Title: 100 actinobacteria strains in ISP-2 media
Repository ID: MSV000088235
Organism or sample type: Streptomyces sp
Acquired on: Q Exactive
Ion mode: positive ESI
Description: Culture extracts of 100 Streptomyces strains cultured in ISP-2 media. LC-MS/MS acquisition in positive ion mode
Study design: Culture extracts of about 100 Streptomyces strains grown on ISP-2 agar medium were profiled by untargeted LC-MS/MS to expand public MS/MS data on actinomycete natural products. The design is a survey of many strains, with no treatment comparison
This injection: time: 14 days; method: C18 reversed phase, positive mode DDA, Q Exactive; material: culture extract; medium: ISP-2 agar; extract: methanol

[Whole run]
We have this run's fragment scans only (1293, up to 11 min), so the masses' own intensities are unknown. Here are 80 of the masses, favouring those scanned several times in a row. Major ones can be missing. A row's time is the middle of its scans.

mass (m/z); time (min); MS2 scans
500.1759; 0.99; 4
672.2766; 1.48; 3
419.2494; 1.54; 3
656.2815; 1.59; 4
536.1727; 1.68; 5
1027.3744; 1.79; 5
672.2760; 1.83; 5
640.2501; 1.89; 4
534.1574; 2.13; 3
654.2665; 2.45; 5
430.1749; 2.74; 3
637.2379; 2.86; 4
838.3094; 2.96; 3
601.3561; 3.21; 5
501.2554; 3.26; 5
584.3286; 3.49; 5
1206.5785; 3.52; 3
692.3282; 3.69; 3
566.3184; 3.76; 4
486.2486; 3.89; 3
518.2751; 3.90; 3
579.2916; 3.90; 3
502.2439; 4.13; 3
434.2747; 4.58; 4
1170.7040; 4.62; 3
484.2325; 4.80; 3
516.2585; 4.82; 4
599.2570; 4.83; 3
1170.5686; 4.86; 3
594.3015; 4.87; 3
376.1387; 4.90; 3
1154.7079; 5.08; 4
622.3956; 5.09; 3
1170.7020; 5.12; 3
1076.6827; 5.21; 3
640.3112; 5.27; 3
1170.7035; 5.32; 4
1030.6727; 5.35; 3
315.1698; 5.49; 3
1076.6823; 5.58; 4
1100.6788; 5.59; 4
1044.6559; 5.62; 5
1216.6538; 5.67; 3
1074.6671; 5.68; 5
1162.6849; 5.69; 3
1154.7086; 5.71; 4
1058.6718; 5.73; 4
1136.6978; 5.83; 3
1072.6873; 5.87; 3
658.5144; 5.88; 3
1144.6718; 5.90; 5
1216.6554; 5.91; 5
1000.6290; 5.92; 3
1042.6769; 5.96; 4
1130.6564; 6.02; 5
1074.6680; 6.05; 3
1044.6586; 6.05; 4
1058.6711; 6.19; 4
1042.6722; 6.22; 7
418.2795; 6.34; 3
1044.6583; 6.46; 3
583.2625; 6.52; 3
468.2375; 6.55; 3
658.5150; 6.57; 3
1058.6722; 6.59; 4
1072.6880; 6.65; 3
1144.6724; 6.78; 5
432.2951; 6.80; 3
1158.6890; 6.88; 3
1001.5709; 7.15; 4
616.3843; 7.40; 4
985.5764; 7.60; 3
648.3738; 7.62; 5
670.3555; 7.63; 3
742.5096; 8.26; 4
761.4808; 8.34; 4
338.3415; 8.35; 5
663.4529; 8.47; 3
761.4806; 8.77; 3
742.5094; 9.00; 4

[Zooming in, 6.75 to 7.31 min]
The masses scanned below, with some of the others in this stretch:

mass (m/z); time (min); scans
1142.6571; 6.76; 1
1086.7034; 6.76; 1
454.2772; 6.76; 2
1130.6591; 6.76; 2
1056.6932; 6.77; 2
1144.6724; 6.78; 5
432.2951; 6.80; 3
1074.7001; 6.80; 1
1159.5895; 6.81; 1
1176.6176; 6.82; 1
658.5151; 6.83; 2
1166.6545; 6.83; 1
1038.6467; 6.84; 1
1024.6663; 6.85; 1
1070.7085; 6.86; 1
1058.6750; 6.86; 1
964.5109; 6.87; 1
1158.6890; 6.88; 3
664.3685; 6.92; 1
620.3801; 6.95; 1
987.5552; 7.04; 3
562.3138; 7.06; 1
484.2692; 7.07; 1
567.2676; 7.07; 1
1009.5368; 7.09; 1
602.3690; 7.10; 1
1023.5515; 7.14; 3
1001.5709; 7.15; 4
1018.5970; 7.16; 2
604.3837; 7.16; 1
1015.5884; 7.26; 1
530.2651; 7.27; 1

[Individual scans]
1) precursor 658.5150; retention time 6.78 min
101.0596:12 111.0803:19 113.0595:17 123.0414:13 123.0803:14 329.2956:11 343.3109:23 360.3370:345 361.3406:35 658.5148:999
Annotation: Tentative composition C39H68N3O5+. Estimated probability 0.51.
Peaks:
- 111.0803: C7H11O+
- 113.0595: C6H9O2+
- 123.0803: C8H11O+
- 343.3109: C23H39N2+
- 360.3370: C23H42N3+
- 658.5148: C39H68N3O5+ precursor

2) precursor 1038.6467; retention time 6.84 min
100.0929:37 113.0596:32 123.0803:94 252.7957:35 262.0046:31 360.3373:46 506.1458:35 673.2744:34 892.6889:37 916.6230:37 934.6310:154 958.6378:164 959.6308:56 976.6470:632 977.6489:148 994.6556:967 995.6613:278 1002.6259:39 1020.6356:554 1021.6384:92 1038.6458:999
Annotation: Mass differences fit H2O to 1020.6356, CO2 to 994.6556. Small ions: 123.0803 C8H11O+.

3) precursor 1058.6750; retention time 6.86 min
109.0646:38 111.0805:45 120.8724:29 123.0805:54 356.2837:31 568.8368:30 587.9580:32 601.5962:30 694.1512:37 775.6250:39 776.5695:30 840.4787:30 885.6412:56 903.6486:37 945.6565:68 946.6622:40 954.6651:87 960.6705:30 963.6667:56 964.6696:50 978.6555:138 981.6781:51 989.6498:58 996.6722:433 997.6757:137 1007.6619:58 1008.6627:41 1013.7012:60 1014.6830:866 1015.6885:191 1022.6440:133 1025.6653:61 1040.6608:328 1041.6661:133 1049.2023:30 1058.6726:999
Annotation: Likely Niphithricin A, Copiamycin, CNC(=N)NCCCC=CCCCC(C)CC(C)C1OC(=O)C=CC(C)C(O)CC(O)C(C)C(O)CCC(C)C(O)CC2(O)OC(CC(OC(=O)CC(=O)O)CC(O)CC(O)C(C)C(O)C=CC1C)CC(O)C2O or a close isomer (C54H95N3O17, [M+H]+). Estimated probability 0.72.
Chance of each structure for C54H95N3O17 [M+H]+:
- Niphithricin A, Copiamycin, CNC(=N)NCCCC=CCCCC(C)CC(C)C1OC(=O)C=CC(C)C(O)CC(O)C(C)C(O)CCC(C)C(O)CC2(O)OC(CC(OC(=O)CC(=O)O)CC(O)CC(O)C(C)C(O)C=CC1C)CC(O)C2O (0.34)
- other (0.66)
Peaks:
- 109.0646: C7H9O+
- 111.0805: C7H11O+
- 123.0805: C8H11O+
- 775.6250: C51H83O5+
- 885.6412: C48H89N2O12+
- 954.6651: C53H94O14+•
- 989.6498: C51H93N2O16+ (C3H3NO lost)
- 996.6722: C53H94N3O14+ (CH2O3 lost)
- 1014.6830: C53H96N3O15+ (CO2 lost)
- 1040.6608: C54H94N3O16+ (H2O lost)
- 1058.6726: C54H96N3O17+ precursor

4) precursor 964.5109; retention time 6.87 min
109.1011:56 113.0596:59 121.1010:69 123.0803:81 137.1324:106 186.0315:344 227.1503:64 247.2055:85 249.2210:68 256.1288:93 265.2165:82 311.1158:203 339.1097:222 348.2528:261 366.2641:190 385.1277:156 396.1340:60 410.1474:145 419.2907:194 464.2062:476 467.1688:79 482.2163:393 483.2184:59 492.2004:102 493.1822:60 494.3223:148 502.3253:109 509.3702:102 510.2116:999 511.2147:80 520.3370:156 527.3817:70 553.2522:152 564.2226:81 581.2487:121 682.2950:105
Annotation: Small ions: 137.1324 C10H17+, 123.0803 C8H11O+, 121.1010 C9H13+, 113.0596 C6H9O2+, 109.1011 C8H13+.

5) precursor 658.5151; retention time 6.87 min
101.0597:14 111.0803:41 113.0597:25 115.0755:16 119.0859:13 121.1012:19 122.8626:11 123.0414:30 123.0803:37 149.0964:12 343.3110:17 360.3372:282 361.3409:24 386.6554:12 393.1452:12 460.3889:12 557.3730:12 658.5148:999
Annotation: Tentative composition C39H68N3O5+. Estimated probability 0.51.
Peaks:
- 101.0597: C5H9O2+
- 111.0803: C7H11O+
- 113.0597: C6H9O2+
- 115.0755: C6H11O2+
- 119.0859: C9H11+
- 121.1012: C9H13+
- 123.0803: C8H11O+
- 149.0964: C10H13O+
- 343.3110: C23H39N2+
- 360.3372: C23H42N3+
- 460.3889: C28H50N3O2+
- 658.5148: C39H68N3O5+ precursor

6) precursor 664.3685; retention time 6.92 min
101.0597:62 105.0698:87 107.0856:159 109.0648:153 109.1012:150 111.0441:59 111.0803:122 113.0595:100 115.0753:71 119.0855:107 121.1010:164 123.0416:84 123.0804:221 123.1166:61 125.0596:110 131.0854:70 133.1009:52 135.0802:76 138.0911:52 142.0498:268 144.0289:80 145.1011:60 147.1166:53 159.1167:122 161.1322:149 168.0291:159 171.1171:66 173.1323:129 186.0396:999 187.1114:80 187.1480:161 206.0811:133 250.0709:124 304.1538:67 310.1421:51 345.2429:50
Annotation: Tentative composition C35H54NO11+. Estimated probability 0.60.
Peaks:
- 101.0597: C5H9O2+
- 105.0698: C8H9+
- 107.0856: C8H11+
- 109.0648: C7H9O+
- 109.1012: C8H13+
- 111.0441: C6H7O2+
- 111.0803: C7H11O+
- 113.0595: C6H9O2+
- 115.0753: C6H11O2+
- 119.0855: C9H11+
- 121.1010: C9H13+
- 123.0804: C8H11O+
- 123.1166: C9H15+
- 125.0596: C7H9O2+
- 131.0854: C10H11+
- 133.1009: C10H13+
- 135.0802: C9H11O+
- 138.0911: C8H12NO+
- 142.0498: C6H8NO3+
- 144.0289: C5H6NO4+
- 145.1011: C11H13+
- 147.1166: C11H15+
- 159.1167: C12H15+
- 161.1322: C12H17+
- 168.0291: C7H6NO4+
- 171.1171: C13H15+
- 173.1323: C13H17+
- 186.0396: C7H8NO5+
- 187.1114: C13H15O+
- 187.1480: C14H19+
- 206.0811: C11H12NO3+
- 250.0709: C12H12NO5+
- 304.1538: C17H22NO4+
- 345.2429: C22H33O3+

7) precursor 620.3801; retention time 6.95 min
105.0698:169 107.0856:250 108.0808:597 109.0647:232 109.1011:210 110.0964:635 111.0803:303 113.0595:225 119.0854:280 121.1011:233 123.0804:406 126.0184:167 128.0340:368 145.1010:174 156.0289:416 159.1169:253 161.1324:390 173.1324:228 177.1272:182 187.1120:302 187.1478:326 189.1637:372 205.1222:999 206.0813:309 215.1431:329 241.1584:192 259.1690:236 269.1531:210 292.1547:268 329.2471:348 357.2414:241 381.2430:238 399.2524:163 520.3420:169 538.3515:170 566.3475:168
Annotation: Mass differences fit 3 H2O to 566.3475. Small ions: 173.1324 C13H17+, 161.1324 C12H17+, 159.1169 C12H15+, 156.0289 C6H6NO4+, 145.1010 C11H13+, 128.0340 C5H6NO3+, 126.0184 C5H4NO3+, 123.0804 C8H11O+, 121.1011 C9H13+, 119.0854 C9H11+, 113.0595 C6H9O2+, 111.0803 C7H11O+, 110.0964 C7H12N+, 109.1011 C8H13+, 109.0647 C7H9O+, 108.0808 C7H10N+, 107.0856 C8H11+, 105.0698 C8H9+. Ranked ion formulas (unconfirmed): C34H54NO9+ 0.25.

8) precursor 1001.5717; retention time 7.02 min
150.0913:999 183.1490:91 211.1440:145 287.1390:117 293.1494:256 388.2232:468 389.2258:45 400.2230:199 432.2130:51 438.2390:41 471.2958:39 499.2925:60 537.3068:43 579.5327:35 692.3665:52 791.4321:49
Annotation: Likely formula C53H76N8O11 ([M+H]+, ion C53H77N8O11+). Estimated probability 0.92.
Peaks:
- 150.0913: C9H12NO+
- 183.1490: C10H19N2O+
- 211.1440: C11H19N2O2+
- 287.1390: C16H19N2O3+
- 293.1494: C15H21N2O4+
- 791.4321: C42H59N6O9+

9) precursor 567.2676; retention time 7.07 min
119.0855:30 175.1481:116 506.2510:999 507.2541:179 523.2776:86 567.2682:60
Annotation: Likely formula C29H40N2O8 ([M+Na]+, ion C29H40N2NaO8+). Estimated probability 0.72.
Chance of each structure for C29H40N2O8 [M+Na]+:
- COc1c(O)cc2c3c1CC(C)CC(OC)C(O3)C(C)C=C(C)C(OC(N)=O)C(OC)C=CC=C(C)C(=O)N2 (0.11)
- COC1=C2CC(C)CC(OC)C(O)C(C)C=C(C)C(OC(N)=O)C(C)C=CC=C(C)C(=O)NC(=CC1=O)C2=O (0.06)
- other (0.83)
Peaks:
- 175.1481: C13H19+
- 506.2510: C28H37NNaO6+ (CH3NO2 lost)
- 523.2776: C28H40N2NaO6+ (CO2 lost)
- 567.2682: C29H40N2NaO8+ precursor

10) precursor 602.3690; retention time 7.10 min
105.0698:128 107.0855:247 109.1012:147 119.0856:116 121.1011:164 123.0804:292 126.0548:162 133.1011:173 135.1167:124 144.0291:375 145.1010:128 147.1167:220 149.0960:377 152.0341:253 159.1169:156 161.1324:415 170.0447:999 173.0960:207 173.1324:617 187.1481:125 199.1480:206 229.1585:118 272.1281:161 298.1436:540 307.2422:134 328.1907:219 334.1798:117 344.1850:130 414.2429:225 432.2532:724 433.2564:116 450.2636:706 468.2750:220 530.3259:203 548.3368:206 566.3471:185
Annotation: Mass differences fit 2 H2O to 566.3471, 3 H2O to 548.3368. Small ions: 173.1324 C13H17+, 170.0447 C7H8NO4+, 161.1324 C12H17+, 159.1169 C12H15+, 149.0960 C10H13O+, 147.1167 C11H15+, 145.1010 C11H13+, 144.0291 C5H6NO4+, 135.1167 C10H15+, 133.1011 C10H13+, 126.0548 C6H8NO2+, 123.0804 C8H11O+, 121.1011 C9H13+, 119.0856 C9H11+, 109.1012 C8H13+, 107.0855 C8H11+, 105.0698 C8H9+.

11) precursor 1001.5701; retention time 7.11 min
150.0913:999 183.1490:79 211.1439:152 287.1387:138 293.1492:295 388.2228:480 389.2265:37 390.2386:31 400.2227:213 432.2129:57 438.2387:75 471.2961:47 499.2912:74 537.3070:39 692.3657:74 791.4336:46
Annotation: Likely formula C53H76N8O11 ([M+H]+, ion C53H77N8O11+). Estimated probability 0.92.
Peaks:
- 150.0913: C9H12NO+
- 183.1490: C10H19N2O+
- 211.1439: C11H19N2O2+
- 287.1387: C16H19N2O3+
- 293.1492: C15H21N2O4+
- 388.2228: C21H30N3O4+
- 400.2227: C22H30N3O4+
- 692.3657: C37H50N5O8+

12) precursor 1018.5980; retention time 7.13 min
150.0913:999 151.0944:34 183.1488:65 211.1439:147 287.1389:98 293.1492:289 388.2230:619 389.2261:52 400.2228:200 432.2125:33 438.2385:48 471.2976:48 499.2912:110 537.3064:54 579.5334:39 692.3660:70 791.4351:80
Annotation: Elutes with scan 8, and the two masses fit one molecule, C53H76N8O11, as [M+H]+ there and [M+NH4]+ here. The ion is then C53H80N9O11+.
Peaks:
- 150.0913: C9H12NO+
- 183.1488: C10H19N2O+
- 211.1439: C11H19N2O2+
- 287.1389: C16H19N2O3+
- 293.1492: C15H21N2O4+
- 400.2228: C22H30N3O4+
- 692.3660: C37H50N5O8+

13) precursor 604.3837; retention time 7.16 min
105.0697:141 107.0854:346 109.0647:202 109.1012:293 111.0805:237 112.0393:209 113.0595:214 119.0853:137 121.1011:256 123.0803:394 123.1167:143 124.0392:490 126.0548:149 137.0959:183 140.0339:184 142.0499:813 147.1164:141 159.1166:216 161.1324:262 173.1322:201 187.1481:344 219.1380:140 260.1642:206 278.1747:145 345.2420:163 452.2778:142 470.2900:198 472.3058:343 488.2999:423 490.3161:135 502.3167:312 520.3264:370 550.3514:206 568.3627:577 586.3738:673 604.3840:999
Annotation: Likely formula C34H53NO8 ([M+H]+, ion C34H54NO8+). Estimated probability 0.80.
Peaks:
- 105.0697: C8H9+
- 107.0854: C8H11+
- 109.0647: C7H9O+
- 109.1012: C8H13+
- 111.0805: C7H11O+
- 112.0393: C5H6NO2+
- 113.0595: C6H9O2+
- 119.0853: C9H11+
- 121.1011: C9H13+
- 123.0803: C8H11O+
- 123.1167: C9H15+
- 124.0392: C6H6NO2+
- 126.0548: C6H8NO2+
- 137.0959: C9H13O+
- 140.0339: C6H6NO3+
- 142.0499: C6H8NO3+
- 147.1164: C11H15+
- 159.1166: C12H15+
- 161.1324: C12H17+
- 173.1322: C13H17+
- 187.1481: C14H19+
- 219.1380: C14H19O2+
- 260.1642: C16H22NO2+
- 278.1747: C16H24NO3+
- 345.2420: C22H33O3+
- 452.2778: C25H40O7+•
- 470.2900: C28H40NO5+
- 472.3058: C28H42NO5+
- 488.2999: C28H42NO6+
- 490.3161: C28H44NO6+
- 502.3167: C29H44NO6+
- 520.3264: C29H46NO7+ (C5H8O lost)
- 550.3514: C34H48NO5+ (3 H2O lost)
- 568.3627: C34H50NO6+ (2 H2O lost)
- 586.3738: C34H52NO7+ (H2O lost)
- 604.3840: C34H54NO8+ precursor

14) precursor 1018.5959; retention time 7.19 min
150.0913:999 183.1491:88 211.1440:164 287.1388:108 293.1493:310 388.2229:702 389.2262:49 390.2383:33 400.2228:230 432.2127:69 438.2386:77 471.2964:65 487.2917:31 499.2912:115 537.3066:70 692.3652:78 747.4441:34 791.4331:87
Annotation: Elutes with scan 8, and the two masses fit one molecule, C53H76N8O11, as [M+H]+ there and [M+NH4]+ here. So this ion is probably C53H80N9O11+.
Peaks:
- 150.0913: C9H12NO+
- 183.1491: C10H19N2O+
- 211.1440: C11H19N2O2+
- 287.1388: C16H19N2O3+
- 293.1493: C15H21N2O4+
- 692.3652: C37H50N5O8+
- 791.4331: C42H59N6O9+

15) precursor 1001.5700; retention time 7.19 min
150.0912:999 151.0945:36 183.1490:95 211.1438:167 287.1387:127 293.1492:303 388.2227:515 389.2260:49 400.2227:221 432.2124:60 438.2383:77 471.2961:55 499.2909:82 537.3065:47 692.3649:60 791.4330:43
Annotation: Likely formula C53H76N8O11 ([M+H]+, ion C53H77N8O11+). Estimated probability 0.92. Likely class: Peptidomimetics.
Peaks:
- 150.0912: C9H12NO+
- 183.1490: C10H19N2O+
- 211.1438: C11H19N2O2+
- 287.1387: C16H19N2O3+
- 293.1492: C15H21N2O4+
- 388.2227: C21H30N3O4+
- 400.2227: C22H30N3O4+
- 432.2124: C22H30N3O6+
- 438.2383: C25H32N3O4+
- 692.3649: C37H50N5O8+
- 791.4330: C42H59N6O9+

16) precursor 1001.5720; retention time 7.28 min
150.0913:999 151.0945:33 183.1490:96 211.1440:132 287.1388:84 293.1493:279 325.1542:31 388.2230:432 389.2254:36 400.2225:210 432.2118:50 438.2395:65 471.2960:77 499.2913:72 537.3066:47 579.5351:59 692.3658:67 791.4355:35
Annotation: Likely formula C53H76N8O11 ([M+H]+, ion C53H77N8O11+). Estimated probability 0.91.
Peaks:
- 150.0913: C9H12NO+
- 183.1490: C10H19N2O+
- 211.1440: C11H19N2O2+
- 287.1388: C16H19N2O3+
- 293.1493: C15H21N2O4+
- 400.2225: C22H30N3O4+
- 432.2118: C22H30N3O6+
- 692.3658: C37H50N5O8+

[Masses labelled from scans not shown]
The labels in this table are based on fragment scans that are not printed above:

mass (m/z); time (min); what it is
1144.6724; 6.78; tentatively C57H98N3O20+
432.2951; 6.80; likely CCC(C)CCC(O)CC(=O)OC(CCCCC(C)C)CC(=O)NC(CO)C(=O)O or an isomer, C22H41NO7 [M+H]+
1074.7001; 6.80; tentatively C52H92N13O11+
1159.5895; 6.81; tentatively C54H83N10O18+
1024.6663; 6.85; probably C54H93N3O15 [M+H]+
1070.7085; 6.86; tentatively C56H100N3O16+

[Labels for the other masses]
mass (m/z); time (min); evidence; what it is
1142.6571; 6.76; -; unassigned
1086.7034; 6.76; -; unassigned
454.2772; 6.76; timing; probably [M+Na]+ of the molecule that gives 432.2951 (C22H41NO7)
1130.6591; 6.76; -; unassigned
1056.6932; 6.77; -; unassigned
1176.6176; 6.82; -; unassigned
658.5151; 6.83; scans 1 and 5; tentatively C39H68N3O5+
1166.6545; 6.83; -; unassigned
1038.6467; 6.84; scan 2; unassigned
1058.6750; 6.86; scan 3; likely Niphithricin A, Copiamycin or an isomer, C54H95N3O17 [M+H]+
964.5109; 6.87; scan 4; unassigned
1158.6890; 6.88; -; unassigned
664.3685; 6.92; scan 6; tentatively C35H54NO11+
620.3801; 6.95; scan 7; unassigned
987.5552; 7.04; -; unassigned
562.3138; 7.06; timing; probably [M+NH4]+ of the molecule that gives 567.2676 (C29H40N2O8)
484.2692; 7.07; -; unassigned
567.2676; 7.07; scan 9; probably C29H40N2O8 [M+Na]+
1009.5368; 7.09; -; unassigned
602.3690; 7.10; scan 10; unassigned
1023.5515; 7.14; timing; probably [M+Na]+ of the molecule that gives 1001.5709 (C53H76N8O11)
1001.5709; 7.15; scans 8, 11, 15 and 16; probably C53H76N8O11 [M+H]+
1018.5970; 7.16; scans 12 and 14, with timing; probably [M+NH4]+ of the molecule that gives 1001.5709 (C53H76N8O11)
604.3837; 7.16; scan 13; probably C34H53NO8 [M+H]+
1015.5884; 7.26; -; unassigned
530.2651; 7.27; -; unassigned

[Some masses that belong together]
- At 6.80 min, 2 masses probably come from one molecule, likely CCC(C)CCC(O)CC(=O)OC(CCCCC(C)C)CC(=O)NC(CO)C(=O)O or an isomer (C22H41NO7): 432.2951 [M+H]+ and 454.2772 [M+Na]+.
- At 7.07 min, 2 masses probably come from one molecule, C29H40N2O8: 567.2676 [M+Na]+ and 562.3138 [M+NH4]+.
- At 7.15 min, 3 masses probably come from one molecule, C53H76N8O11: 1001.5709 [M+H]+, 1023.5515 [M+Na]+ and 1018.5970 [M+NH4]+.